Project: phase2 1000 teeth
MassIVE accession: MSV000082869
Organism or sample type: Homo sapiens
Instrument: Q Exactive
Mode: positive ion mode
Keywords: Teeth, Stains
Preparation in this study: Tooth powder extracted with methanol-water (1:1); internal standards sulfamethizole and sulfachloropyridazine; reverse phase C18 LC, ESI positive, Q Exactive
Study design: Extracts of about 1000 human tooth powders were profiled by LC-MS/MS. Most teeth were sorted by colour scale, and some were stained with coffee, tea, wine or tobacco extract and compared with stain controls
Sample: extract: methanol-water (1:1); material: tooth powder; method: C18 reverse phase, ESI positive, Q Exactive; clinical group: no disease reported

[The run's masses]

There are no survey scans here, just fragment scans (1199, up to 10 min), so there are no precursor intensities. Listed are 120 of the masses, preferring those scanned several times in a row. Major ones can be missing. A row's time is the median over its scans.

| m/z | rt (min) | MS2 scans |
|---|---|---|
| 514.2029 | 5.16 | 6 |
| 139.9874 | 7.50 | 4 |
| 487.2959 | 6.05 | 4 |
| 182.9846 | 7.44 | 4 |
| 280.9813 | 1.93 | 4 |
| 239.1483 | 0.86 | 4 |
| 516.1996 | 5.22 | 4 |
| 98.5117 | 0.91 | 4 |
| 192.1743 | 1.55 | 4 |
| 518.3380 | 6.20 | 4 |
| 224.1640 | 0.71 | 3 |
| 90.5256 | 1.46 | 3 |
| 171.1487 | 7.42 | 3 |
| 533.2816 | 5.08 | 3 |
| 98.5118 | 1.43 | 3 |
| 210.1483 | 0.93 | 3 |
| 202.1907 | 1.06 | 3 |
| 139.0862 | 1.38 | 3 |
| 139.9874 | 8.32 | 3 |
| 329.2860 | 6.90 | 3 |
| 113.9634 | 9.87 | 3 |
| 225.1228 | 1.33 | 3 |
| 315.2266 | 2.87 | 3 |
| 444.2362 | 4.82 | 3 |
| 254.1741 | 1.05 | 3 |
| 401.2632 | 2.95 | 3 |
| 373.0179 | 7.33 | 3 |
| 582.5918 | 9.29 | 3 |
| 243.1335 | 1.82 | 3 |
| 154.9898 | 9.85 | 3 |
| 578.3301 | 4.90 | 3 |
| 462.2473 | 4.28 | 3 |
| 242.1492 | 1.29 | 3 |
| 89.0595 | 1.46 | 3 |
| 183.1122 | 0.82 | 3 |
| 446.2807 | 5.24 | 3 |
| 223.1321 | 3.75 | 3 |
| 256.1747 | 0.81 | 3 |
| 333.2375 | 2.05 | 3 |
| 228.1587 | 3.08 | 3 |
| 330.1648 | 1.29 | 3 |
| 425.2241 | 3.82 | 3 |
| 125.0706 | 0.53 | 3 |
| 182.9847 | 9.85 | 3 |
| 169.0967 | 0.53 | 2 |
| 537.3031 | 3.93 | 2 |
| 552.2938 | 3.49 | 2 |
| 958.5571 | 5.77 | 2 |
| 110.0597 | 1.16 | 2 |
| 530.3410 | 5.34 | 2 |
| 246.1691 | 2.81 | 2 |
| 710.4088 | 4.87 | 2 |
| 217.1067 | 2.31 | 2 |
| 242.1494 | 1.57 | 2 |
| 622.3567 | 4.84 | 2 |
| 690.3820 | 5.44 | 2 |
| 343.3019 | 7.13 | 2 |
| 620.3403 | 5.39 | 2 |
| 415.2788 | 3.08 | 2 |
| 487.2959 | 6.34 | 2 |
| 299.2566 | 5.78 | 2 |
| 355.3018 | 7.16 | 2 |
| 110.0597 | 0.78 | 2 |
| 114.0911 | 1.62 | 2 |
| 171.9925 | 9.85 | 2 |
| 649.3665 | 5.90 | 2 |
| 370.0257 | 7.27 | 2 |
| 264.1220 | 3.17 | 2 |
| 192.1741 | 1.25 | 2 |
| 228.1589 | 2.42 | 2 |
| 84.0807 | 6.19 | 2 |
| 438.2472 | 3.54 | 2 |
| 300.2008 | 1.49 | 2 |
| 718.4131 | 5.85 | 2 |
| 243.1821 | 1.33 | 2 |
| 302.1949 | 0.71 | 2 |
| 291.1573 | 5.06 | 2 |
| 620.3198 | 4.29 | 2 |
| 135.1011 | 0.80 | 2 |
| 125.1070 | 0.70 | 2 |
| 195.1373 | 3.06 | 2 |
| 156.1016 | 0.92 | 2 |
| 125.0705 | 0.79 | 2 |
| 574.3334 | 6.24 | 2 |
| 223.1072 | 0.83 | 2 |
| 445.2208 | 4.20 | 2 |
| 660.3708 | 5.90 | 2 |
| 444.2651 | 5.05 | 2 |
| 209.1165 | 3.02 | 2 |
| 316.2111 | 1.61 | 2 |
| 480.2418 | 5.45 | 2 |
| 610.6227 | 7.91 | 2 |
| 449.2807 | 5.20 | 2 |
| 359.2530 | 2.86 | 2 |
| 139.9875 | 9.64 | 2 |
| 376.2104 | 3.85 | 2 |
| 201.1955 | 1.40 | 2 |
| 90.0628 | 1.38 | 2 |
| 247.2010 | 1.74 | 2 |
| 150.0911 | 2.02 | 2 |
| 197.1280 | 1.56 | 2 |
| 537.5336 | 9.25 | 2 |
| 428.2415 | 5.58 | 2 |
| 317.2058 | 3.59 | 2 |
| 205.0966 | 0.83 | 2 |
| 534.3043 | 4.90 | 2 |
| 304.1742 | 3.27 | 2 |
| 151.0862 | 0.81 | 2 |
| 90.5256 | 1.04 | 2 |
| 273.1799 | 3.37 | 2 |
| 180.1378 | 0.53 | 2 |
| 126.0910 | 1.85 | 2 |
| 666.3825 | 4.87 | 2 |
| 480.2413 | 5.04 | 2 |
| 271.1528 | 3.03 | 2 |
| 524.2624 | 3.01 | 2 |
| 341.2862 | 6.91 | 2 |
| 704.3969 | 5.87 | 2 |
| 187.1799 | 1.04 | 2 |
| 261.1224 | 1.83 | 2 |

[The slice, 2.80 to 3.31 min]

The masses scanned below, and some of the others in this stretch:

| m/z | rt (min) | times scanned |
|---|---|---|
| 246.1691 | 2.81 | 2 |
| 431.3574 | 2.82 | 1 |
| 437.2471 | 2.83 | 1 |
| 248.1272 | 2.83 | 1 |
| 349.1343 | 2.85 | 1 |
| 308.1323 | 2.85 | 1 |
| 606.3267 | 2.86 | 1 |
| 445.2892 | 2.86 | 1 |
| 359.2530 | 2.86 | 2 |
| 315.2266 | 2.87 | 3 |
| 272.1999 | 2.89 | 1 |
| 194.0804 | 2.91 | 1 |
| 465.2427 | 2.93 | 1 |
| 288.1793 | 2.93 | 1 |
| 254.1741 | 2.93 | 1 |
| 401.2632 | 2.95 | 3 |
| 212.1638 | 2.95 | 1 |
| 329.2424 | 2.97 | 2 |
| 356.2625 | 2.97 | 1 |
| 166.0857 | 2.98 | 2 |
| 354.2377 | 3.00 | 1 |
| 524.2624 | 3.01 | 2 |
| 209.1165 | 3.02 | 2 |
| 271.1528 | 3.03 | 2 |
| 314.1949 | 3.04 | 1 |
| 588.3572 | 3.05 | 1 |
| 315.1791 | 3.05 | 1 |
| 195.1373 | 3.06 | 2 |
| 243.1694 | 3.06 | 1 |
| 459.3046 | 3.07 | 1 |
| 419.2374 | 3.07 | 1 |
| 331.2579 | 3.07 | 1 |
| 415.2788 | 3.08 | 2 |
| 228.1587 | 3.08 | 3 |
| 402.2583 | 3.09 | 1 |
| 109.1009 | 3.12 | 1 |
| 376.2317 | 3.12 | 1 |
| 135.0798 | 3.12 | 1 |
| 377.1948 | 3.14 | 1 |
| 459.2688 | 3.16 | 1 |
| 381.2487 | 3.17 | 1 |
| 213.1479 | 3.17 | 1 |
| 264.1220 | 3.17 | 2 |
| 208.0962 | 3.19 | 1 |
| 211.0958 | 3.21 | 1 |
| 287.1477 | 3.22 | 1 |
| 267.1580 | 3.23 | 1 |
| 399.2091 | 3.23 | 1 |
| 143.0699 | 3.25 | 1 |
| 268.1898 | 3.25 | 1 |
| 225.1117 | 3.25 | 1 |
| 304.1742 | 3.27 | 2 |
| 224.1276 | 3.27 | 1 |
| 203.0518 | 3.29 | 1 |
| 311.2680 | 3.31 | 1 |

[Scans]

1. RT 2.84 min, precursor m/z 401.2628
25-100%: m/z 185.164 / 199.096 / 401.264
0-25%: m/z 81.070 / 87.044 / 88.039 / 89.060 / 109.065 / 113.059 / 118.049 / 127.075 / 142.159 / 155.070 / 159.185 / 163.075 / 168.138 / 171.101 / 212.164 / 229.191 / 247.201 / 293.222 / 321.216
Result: Ion C20H37N2O6+, likely [M+H]+ of C20H36N2O6; structure open.
Assigned peaks:
- 81.070 C6H9+
- 87.044 C4H7O2+
- 88.039 C3H6NO2+
- 89.060 C4H9O2+
- 109.065 C7H9O+
- 113.059 C6H9O2+
- 118.049 C4H8NO3+
- 127.075 C7H11O2+
- 142.159 C9H20N+
- 155.070 C8H11O3+
- 159.185 C9H23N2+
- 163.075 C10H11O2+
- 168.138 C10H18NO+
- 171.101 C9H15O3+
- 185.164 C10H21N2O+
- 199.096 C10H15O4+
- 212.164 C12H22NO2+ (loss of C8H15NO4)
- 229.191 C12H25N2O2+ (loss of C8H12O4)
- 247.201 C12H27N2O3+ (loss of C8H10O3)
- 293.222 C17H29N2O2+ (loss of C3H8O4)
- 321.216 C18H29N2O3+
- 401.264 precursor

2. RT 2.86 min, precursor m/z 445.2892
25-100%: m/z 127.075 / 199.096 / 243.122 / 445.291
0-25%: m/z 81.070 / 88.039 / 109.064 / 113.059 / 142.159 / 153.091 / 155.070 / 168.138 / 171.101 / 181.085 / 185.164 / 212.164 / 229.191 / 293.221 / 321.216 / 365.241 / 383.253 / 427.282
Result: Ion C22H41N2O7+, likely [M+H]+ of C22H40N2O7; structure open.
Assigned peaks:
- 81.070 C6H9+
- 88.039 C3H6NO2+
- 109.064 C7H9O+
- 113.059 C6H9O2+
- 127.075 C7H11O2+
- 142.159 C9H20N+
- 153.091 C9H13O2+
- 155.070 C8H11O3+
- 168.138 C10H18NO+
- 171.101 C9H15O3+
- 181.085 C10H13O3+
- 185.164 C10H21N2O+
- 199.096 C10H15O4+
- 212.164 C12H22NO2+
- 229.191 C12H25N2O2+
- 243.122 C12H19O5+
- 293.221 C17H29N2O2+ (loss of C5H12O5)
- 365.241 C20H33N2O4+
- 383.253 C20H35N2O5+ (loss of C2H6O2)
- 445.291 precursor

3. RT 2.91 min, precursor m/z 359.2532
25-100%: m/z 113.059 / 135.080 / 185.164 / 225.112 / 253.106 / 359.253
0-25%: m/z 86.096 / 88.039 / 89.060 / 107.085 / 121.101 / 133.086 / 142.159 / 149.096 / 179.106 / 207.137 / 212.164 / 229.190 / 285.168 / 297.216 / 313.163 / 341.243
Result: Ion C18H35N2O5+, likely [M+H]+ of C18H34N2O5; structure open. A better scan would help confirm this.
Assigned peaks:
- 86.096 C5H12N+
- 88.039 C3H6NO2+
- 107.085 C8H11+
- 113.059 C6H9O2+
- 121.101 C9H13+
- 135.080 C9H11O+
- 142.159 C9H20N+
- 149.096 C10H13O+
- 179.106 C11H15O2+
- 185.164 C10H21N2O+ (loss of C8H14O4)
- 212.164 C12H22NO2+ (loss of C6H13NO3)
- 229.190 C12H25N2O2+ (loss of C6H10O3)
- 285.168 C15H25O5+ (loss of C3H10N2)
- 297.216 C16H29N2O3+ (loss of C2H6O2)
- 341.243 C18H33N2O4+ (loss of H2O)
- 359.253 precursor

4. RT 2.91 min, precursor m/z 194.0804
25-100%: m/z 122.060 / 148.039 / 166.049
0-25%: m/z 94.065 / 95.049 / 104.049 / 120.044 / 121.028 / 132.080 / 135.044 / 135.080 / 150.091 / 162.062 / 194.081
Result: Ion C10H12NO3+, likely [M+H]+ of C10H11NO3; structure open.
Assigned peaks:
- 94.065 C6H8N+ (loss of C4H4O3)
- 95.049 C6H7O+ (loss of C4H5NO2)
- 104.049 C7H6N+ (loss of C3H6O3)
- 122.060 C7H8NO+ (loss of C3H4O2)
- 135.044 C8H7O2+ (loss of C2H5NO)
- 148.039 C8H6NO2+ (loss of C2H6O)
- 166.049 C8H8NO3+ (loss of C2H4)
- 194.081 precursor

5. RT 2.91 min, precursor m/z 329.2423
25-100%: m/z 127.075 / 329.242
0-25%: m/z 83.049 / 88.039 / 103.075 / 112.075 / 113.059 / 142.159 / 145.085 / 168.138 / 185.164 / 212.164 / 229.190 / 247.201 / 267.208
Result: Tentative composition C17H33N2O4+.
Assigned peaks:
- 103.075 C5H11O2+
- 127.075 C7H11O2+
- 142.159 C9H20N+ (loss of C8H13NO4)
- 185.164 C10H21N2O+ (loss of C7H12O3)
- 229.190 C12H25N2O2+ (loss of C5H8O2)
- 329.242 precursor

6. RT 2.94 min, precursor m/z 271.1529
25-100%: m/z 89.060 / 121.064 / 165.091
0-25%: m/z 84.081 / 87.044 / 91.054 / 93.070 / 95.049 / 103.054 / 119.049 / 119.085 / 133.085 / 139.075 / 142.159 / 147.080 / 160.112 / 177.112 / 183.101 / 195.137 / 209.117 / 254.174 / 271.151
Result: [M+H]+ of C14H22O5; a weak lead is 2-[2-[2-(2-phenoxyethoxy)ethoxy]ethoxy]ethanol, OCCOCCOCCOCCOc1ccccc1 or something close to it.
Assigned peaks:
- 89.060 C4H9O2+ (loss of C10H14O3)
- 91.054 C7H7+ (loss of C7H16O5)
- 93.070 C7H9+ (loss of C7H14O5)
- 121.064 C8H9O+ (loss of C6H14O4)
- 133.085 C6H13O3+ (loss of C8H10O2)
- 147.080 C10H11O+
- 165.091 C10H13O2+ (loss of C4H10O3)
- 209.117 C12H17O3+ (loss of C2H6O2)
- 271.151 precursor
Ranked candidates for C14H22O5 [M+H]+:
- 2-[2-[2-(2-phenoxyethoxy)ethoxy]ethoxy]ethanol, OCCOCCOCCOCCOc1ccccc1 45%
- not listed 55%

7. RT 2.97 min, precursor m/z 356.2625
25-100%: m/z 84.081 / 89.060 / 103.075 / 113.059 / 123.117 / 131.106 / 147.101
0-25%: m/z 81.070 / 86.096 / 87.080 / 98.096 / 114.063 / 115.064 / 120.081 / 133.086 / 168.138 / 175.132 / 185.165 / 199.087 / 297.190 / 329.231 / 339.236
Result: Tentative composition C16H38NO7+. This spectrum alone may not be enough to confirm it.
Assigned peaks:
- 81.070 C6H9+
- 87.080 C5H11O+
- 89.060 C4H9O2+
- 103.075 C5H11O2+
- 113.059 C6H9O2+
- 123.117 C9H15+
- 131.106 C7H15O2+
- 133.086 C6H13O3+
- 147.101 C7H15O3+
- 168.138 C10H18NO+
- 175.132 C9H19O3+
- 297.190 C13H29O7+ (loss of C3H9N)
- 339.236 C16H35O7+ (loss of NH3)

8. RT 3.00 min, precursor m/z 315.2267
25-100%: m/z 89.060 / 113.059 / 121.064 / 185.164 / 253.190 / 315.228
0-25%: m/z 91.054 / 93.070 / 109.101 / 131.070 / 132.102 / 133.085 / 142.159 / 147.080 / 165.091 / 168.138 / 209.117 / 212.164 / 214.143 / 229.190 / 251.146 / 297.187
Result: Ion C16H31N2O4+, likely [M+H]+ of C16H30N2O4; structure open. A better scan would help confirm this.
Assigned peaks:
- 91.054 C7H7+
- 93.070 C7H9+
- 109.101 C8H13+
- 113.059 C6H9O2+
- 121.064 C8H9O+
- 131.070 C6H11O3+ (loss of C10H20N2O)
- 132.102 C6H14NO2+ (loss of C10H17NO2)
- 147.080 C10H11O+
- 165.091 C10H13O2+
- 185.164 C10H21N2O+ (loss of C6H10O3)
- 212.164 C12H22NO2+ (loss of C4H9NO2)
- 253.190 C14H25N2O2+ (loss of C2H6O2)
- 315.228 precursor

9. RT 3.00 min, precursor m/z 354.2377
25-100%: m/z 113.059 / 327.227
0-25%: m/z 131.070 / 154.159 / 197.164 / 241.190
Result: Ion C18H32N3O4+, likely [M+H]+ of C18H31N3O4; structure open.
Assigned peaks:
- 113.059 C6H9O2+
- 154.159 C10H20N+
- 197.164 C11H21N2O+ (loss of C7H11NO3)
- 327.227 C17H31N2O4+ (loss of HCN)

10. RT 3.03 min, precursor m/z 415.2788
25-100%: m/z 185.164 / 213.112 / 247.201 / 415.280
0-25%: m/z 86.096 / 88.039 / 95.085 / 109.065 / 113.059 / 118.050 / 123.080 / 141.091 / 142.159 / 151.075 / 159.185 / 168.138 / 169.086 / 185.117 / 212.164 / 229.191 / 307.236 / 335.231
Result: Ion C21H39N2O6+, likely [M+H]+ of C21H38N2O6; structure open.
Assigned peaks:
- 86.096 C5H12N+
- 88.039 C3H6NO2+
- 95.085 C7H11+
- 109.065 C7H9O+
- 113.059 C6H9O2+
- 118.050 C4H8NO3+
- 123.080 C8H11O+
- 141.091 C8H13O2+
- 142.159 C9H20N+
- 151.075 C9H11O2+
- 159.185 C9H23N2+
- 168.138 C10H18NO+
- 169.086 C9H13O3+
- 185.117 C10H17O3+
- 185.164 C10H21N2O+
- 212.164 C12H22NO2+
- 213.112 C11H17O4+
- 229.191 C12H25N2O2+ (loss of C9H14O4)
- 247.201 C12H27N2O3+ (loss of C9H12O3)
- 307.236 C18H31N2O2+ (loss of C3H8O4)
- 335.231 C19H31N2O3+
- 415.280 precursor

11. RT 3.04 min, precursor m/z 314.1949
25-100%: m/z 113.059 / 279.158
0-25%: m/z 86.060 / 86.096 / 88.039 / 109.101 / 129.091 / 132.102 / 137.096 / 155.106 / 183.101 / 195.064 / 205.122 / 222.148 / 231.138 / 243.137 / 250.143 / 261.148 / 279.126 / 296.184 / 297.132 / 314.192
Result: Composition C16H28NO5+; not identified further.
Assigned peaks:
- 86.096 C5H12N+
- 109.101 C8H13+
- 113.059 C6H9O2+
- 132.102 C6H14NO2+ (loss of C10H14O3)
- 137.096 C9H13O+ (loss of C7H15NO4)
- 155.106 C9H15O2+ (loss of C7H13NO3)
- 222.148 C13H20NO2+ (loss of C3H8O3)
- 250.143 C14H20NO3+
- 279.158 C16H23O4+ (loss of H2O + NH3)
- 314.192 precursor

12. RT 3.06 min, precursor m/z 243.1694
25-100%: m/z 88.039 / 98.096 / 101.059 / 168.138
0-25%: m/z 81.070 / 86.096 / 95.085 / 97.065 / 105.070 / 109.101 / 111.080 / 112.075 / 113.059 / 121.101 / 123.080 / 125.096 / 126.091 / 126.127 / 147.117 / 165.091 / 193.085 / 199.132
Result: Ion C12H23N2O3+, likely [M+H]+ of C12H22N2O3; structure open. A better scan would help confirm this.
Assigned peaks:
- 81.070 C6H9+ (loss of C6H14N2O3)
- 86.096 C5H12N+ (loss of C7H11NO3)
- 88.039 C3H6NO2+ (loss of C9H17NO)
- 95.085 C7H11+ (loss of C5H12N2O3)
- 97.065 C6H9O+ (loss of C6H14N2O2)
- 98.096 C6H12N+ (loss of C6H11NO3)
- 101.059 C5H9O2+ (loss of C7H14N2O)
- 105.070 C8H9+
- 109.101 C8H13+ (loss of C4H10N2O3)
- 111.080 C7H11O+ (loss of C5H12N2O2)
- 112.075 C6H10NO+ (loss of C6H13NO2)
- 113.059 C6H9O2+ (loss of C6H14N2O)
- 121.101 C9H13+ (loss of C3H10N2O3)
- 123.080 C8H11O+ (loss of C4H12N2O2)
- 125.096 C8H13O+ (loss of C4H10N2O2)
- 126.091 C7H12NO+ (loss of C5H11NO2)
- 126.127 C8H16N+ (loss of C4H7NO3)
- 147.117 C11H15+
- 165.091 C10H13O2+
- 168.138 C10H18NO+ (loss of C2H5NO2)
- 199.132 C11H19O3+ (loss of CH4N2)

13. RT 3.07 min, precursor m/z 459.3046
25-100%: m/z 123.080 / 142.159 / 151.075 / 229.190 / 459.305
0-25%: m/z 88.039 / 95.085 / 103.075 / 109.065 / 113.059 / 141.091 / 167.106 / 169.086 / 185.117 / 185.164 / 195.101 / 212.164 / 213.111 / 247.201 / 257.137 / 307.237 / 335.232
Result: Tentative formulas, best first: C23H43N2O7+ 0.85. Top candidate: [M+H]+ of C23H42N2O7. Assuming C23H43N2O7+: assigned product ions: 307.237 C18H31N2O2+, 257.137 C13H21O5+, 247.201 C12H27N2O3+, 229.190 C12H25N2O2+, 213.111 C11H17O4+, 212.164 C12H22NO2+, 195.101 C11H15O3+, 185.164 C10H21N2O+, 185.117 C10H17O3+, 169.086 C9H13O3+, 167.106 C10H15O2+, 151.075 C9H11O2+, 142.159 C9H20N+, 141.091 C8H13O2+, 123.080 C8H11O+, 113.059 C6H9O2+, 109.065 C7H9O+, 103.075 C5H11O2+, 95.085 C7H11+, 88.039 C3H6NO2+. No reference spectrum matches.

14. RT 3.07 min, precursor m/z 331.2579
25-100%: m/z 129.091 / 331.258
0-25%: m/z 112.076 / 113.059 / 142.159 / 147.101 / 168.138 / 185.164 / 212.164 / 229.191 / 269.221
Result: Tentative composition C17H35N2O4+.
Assigned peaks:
- 113.059 C6H9O2+
- 129.091 C7H13O2+
- 142.159 C9H20N+ (loss of C8H15NO4)
- 185.164 C10H21N2O+ (loss of C7H14O3)
- 269.221 C15H29N2O2+ (loss of C2H6O2)
- 331.258 precursor

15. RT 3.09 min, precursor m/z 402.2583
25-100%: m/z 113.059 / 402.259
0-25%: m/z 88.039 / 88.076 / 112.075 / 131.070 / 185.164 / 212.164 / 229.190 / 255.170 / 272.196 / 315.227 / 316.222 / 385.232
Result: Composition C19H36N3O6+; not identified further. Likely class: Carboxylic acids and derivatives.
Assigned peaks:
- 113.059 C6H9O2+
- 185.164 C10H21N2O+
- 255.170 C13H23N2O3+ (loss of C6H13NO3)
- 272.196 C13H26N3O3+ (loss of C6H10O3)
- 315.227 C16H31N2O4+ (loss of C3H5NO2)
- 385.232 C19H33N2O6+ (loss of NH3)
- 402.259 precursor

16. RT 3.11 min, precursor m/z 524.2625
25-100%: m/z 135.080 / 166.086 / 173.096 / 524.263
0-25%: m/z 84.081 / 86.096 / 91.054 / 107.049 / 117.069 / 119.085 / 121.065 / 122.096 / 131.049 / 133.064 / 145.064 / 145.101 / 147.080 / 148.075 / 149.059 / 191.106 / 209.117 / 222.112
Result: Tentative formulas, best first: C30H38NO7+ 0.86. Assuming C30H38NO7+: peaks explained: 222.112 C12H16NO3+, 209.117 C12H17O3+, 191.106 C12H15O2+, 173.096 C12H13O+, 166.086 C9H12NO2+, 149.059 C9H9O2+, 148.075 C9H10NO+, 147.080 C10H11O+, 145.101 C11H13+, 145.064 C10H9O+, 135.080 C9H11O+, 133.064 C9H9O+, 131.049 C9H7O+, 122.096 C8H12N+, 121.065 C8H9O+, 119.085 C9H11+, 117.069 C9H9+, 107.049 C7H7O+, 91.054 C7H7+, 86.096 C5H12N+, 84.081 C5H10N+. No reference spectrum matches.

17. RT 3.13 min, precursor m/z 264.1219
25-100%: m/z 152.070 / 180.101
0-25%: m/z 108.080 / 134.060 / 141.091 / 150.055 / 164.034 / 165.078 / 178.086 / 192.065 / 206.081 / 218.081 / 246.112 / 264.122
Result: Ion C14H18NO4+, likely [M+H]+ of C14H17NO4; structure open.
Assigned peaks:
- 108.080 C7H10N+ (loss of C7H8O4)
- 134.060 C8H8NO+ (loss of C6H10O3)
- 152.070 C8H10NO2+ (loss of C6H8O2)
- 180.101 C10H14NO2+ (loss of C4H4O2)
- 206.081 C11H12NO3+ (loss of C3H6O)
- 264.122 precursor
Ranked candidates for C14H17NO4 [M+H]+:
- CCOC(=O)c1ccc(N(C)C(=O)CC(C)=O)cc1 (in silico) 13%
- not listed 87%

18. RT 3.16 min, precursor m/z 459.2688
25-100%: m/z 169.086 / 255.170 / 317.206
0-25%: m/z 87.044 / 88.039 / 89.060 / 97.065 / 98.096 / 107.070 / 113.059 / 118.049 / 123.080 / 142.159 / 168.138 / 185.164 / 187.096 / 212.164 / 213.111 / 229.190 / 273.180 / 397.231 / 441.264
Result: Ion C22H39N2O8+, likely [M+H]+ of C22H38N2O8; structure open.
Assigned peaks:
- 88.039 C3H6NO2+
- 97.065 C6H9O+
- 168.138 C10H18NO+
- 169.086 C9H13O3+
- 187.096 C9H15O4+
- 212.164 C12H22NO2+
- 229.190 C12H25N2O2+
- 255.170 C13H23N2O3+
- 273.180 C13H25N2O4+ (loss of C9H14O4)
- 317.206 C15H29N2O5+ (loss of C7H10O3)

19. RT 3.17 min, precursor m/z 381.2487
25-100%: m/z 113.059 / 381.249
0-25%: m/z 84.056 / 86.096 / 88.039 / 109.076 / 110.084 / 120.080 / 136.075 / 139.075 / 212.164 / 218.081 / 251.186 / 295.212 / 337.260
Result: Tentative formulas, best first: C19H33N4O4+ 0.74. Top candidate: [M+H]+ of C19H32N4O4. Assuming C19H33N4O4+: fragments: 295.212 C15H27N4O2+, 251.186 C13H23N4O+, 212.164 C12H22NO2+, 113.059 C6H9O2+, 84.056 C3H6N3+. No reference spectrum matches.

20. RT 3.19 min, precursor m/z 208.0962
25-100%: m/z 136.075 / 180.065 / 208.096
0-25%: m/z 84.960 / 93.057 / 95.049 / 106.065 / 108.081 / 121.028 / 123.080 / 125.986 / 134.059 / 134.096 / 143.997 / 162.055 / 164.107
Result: Ion C11H14NO3+, likely [M+H]+ of C11H13NO3; structure open.
Assigned peaks:
- 95.049 C6H7O+ (loss of C5H7NO2)
- 108.081 C7H10N+ (loss of C4H4O3)
- 136.075 C8H10NO+ (loss of C3H4O2)
- 162.055 C9H8NO2+ (loss of C2H6O)
- 180.065 C9H10NO3+ (loss of C2H4)
- 208.096 precursor
Ranked candidates for C11H13NO3 [M+H]+:
- ethyl 4-[formyl(methyl)amino]benzoate, CCOC(=O)c1ccc(N(C)C=O)cc1 29%
- ethyl N-(4-formylphenyl)-N-methylcarbamate, CCOC(=O)N(C)c1ccc(C=O)cc1 4%
- not listed 67%

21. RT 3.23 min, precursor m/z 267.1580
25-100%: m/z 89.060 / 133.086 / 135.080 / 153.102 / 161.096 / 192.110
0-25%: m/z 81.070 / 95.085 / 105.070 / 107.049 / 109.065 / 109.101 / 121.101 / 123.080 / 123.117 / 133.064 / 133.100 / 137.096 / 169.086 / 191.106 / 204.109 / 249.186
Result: Ion C15H23O4+, likely [M+H]+ of C15H22O4; structure open.
Assigned peaks:
- 81.070 C6H9+ (loss of C9H14O4)
- 95.085 C7H11+ (loss of C8H12O4)
- 105.070 C8H9+ (loss of C7H14O4)
- 107.049 C7H7O+ (loss of C8H16O3)
- 109.065 C7H9O+ (loss of C8H14O3)
- 109.101 C8H13+ (loss of C7H10O4)
- 121.101 C9H13+ (loss of C6H10O4)
- 123.080 C8H11O+ (loss of C7H12O3)
- 123.117 C9H15+ (loss of C6H8O4)
- 133.064 C9H9O+ (loss of C6H14O3)
- 133.100 C10H13+ (loss of C5H10O4)
- 135.080 C9H11O+ (loss of C6H12O3)
- 137.096 C9H13O+ (loss of C6H10O3)
- 161.096 C11H13O+ (loss of C4H10O3)
- 169.086 C9H13O3+ (loss of C6H10O)
- 191.106 C12H15O2+ (loss of C3H8O2)

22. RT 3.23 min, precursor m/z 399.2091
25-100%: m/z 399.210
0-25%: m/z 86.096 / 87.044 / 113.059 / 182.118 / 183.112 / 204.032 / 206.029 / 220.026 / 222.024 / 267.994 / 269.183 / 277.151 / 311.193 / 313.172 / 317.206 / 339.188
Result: Ion C17H32N2NaO7+, likely [M+Na]+ of C17H32N2O7; structure open.
Assigned peaks:
- 113.059 C6H9O2+
- 269.183 C12H26N2NaO3+ (loss of C5H6O4)
- 311.193 C14H28N2NaO4+ (loss of C3H4O3)
- 313.172 C13H26N2NaO5+ (loss of C4H6O2)
- 339.188 C15H28N2NaO5+ (loss of C2H4O2)
- 399.210 precursor

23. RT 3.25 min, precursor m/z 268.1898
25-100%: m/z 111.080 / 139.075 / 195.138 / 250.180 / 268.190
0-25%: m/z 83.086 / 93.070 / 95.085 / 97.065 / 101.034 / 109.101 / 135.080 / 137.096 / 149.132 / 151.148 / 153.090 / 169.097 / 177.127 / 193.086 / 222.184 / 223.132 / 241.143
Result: Composition C15H26NO3+; not identified further.
Assigned peaks:
- 111.080 C7H11O+ (loss of C8H15NO2)
- 139.075 C8H11O2+ (loss of C7H15NO)
- 149.132 C11H17+ (loss of C4H9NO3)
- 151.148 C11H19+ (loss of C4H7NO3)
- 177.127 C12H17O+ (loss of C3H9NO2)
- 195.138 C12H19O2+ (loss of C3H7NO)
- 223.132 C13H19O3+ (loss of C2H7N)
- 250.180 C15H24NO2+ (loss of H2O)
- 268.190 precursor

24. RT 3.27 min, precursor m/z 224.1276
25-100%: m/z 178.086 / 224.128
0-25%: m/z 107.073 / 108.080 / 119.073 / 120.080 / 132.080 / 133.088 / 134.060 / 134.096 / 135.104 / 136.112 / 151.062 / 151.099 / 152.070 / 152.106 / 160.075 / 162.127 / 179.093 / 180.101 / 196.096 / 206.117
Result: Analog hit: 2-(N-Ethyl-m-toluidino)ethanol | CCN(CCO)c1cccc(C)c1 | [M+H]+ | delta +43.9898 | +CO2. Formula C12H17NO3, [M+H]+. The link is tentative.
Assigned peaks:
- 108.080 C7H10N+ (loss of C5H8O3)
- 120.080 C8H10N+ (loss of C4H8O3)
- 132.080 C9H10N+ (loss of C3H8O3)
- 134.096 C9H12N+ (loss of C3H6O3)
- 136.112 C9H14N+ (loss of C3H4O3)
- 151.099 C9H13NO+•
- 152.070 C8H10NO2+ (loss of C4H8O)
- 152.106 C9H14NO+ (loss of C3H4O2)
- 162.127 C11H16N+ (loss of CH2O3)
- 178.086 C10H12NO2+ (loss of C2H6O)
- 179.093 C10H13NO2+•
- 180.101 C10H14NO2+ (loss of C2H4O)
- 196.096 C10H14NO3+ (loss of C2H4)
- 206.117 C12H16NO2+ (loss of H2O)
- 224.128 precursor

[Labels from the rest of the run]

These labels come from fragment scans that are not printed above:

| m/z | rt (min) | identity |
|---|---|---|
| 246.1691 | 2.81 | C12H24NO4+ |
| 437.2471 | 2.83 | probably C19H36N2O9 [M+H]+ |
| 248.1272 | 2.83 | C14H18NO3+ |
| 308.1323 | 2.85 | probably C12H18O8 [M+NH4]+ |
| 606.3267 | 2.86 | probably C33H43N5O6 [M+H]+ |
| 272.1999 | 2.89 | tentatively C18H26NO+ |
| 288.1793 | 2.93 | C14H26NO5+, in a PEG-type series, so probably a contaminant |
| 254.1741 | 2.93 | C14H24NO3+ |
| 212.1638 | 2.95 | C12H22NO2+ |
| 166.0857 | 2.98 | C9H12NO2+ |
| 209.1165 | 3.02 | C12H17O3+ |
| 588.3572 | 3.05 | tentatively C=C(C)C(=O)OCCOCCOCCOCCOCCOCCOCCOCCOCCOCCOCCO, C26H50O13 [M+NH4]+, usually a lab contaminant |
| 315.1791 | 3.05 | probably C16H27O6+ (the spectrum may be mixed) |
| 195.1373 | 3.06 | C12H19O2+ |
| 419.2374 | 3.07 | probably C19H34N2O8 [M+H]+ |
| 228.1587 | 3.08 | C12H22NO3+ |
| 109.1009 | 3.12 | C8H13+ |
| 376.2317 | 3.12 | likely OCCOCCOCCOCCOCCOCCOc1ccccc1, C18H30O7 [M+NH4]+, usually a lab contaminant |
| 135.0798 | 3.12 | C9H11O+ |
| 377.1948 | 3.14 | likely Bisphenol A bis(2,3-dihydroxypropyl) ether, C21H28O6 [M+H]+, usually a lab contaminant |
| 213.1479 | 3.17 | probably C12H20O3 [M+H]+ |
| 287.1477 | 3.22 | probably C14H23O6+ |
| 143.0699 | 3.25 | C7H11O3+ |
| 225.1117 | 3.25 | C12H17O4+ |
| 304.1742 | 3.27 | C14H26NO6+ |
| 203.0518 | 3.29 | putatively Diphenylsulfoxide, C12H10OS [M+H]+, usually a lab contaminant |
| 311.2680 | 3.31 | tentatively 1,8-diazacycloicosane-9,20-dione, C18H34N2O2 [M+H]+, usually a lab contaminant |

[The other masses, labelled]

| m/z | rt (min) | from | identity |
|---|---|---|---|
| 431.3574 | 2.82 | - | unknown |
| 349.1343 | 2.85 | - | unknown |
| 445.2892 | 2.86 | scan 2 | probably C22H40N2O7 [M+H]+ |
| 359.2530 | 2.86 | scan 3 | probably C18H34N2O5 [M+H]+ |
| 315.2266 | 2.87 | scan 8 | probably C16H30N2O4 [M+H]+ |
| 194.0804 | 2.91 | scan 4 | probably C10H11NO3 [M+H]+ |
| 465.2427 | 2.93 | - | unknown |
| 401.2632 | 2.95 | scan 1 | probably C20H36N2O6 [M+H]+ |
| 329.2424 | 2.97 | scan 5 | tentatively C17H33N2O4+ |
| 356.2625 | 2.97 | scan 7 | tentatively C16H38NO7+ |
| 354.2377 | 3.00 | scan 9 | probably C18H31N3O4 [M+H]+ |
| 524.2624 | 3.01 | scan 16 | unknown |
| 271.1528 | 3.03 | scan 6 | tentatively 2-[2-[2-(2-phenoxyethoxy)ethoxy]ethoxy]ethanol or an isomer, C14H22O5 [M+H]+, usually a lab contaminant |
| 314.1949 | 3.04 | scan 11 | C16H28NO5+ |
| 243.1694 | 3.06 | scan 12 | probably C12H22N2O3 [M+H]+ |
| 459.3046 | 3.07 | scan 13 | unknown |
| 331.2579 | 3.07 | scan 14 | tentatively C17H35N2O4+ |
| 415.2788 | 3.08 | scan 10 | probably C21H38N2O6 [M+H]+ |
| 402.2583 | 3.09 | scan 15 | C19H36N3O6+ |
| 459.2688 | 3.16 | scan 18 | probably C22H38N2O8 [M+H]+ |
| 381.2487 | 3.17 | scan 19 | unknown |
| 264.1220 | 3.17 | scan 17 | probably C14H17NO4 [M+H]+ |
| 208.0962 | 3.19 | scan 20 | probably C11H13NO3 [M+H]+ |
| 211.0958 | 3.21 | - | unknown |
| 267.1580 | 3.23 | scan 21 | probably C15H22O4 [M+H]+ |
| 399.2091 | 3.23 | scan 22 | probably C17H32N2O7 [M+Na]+ |
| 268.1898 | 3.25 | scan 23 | C15H26NO3+ |
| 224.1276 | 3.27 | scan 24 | probably C12H17NO3 [M+H]+ |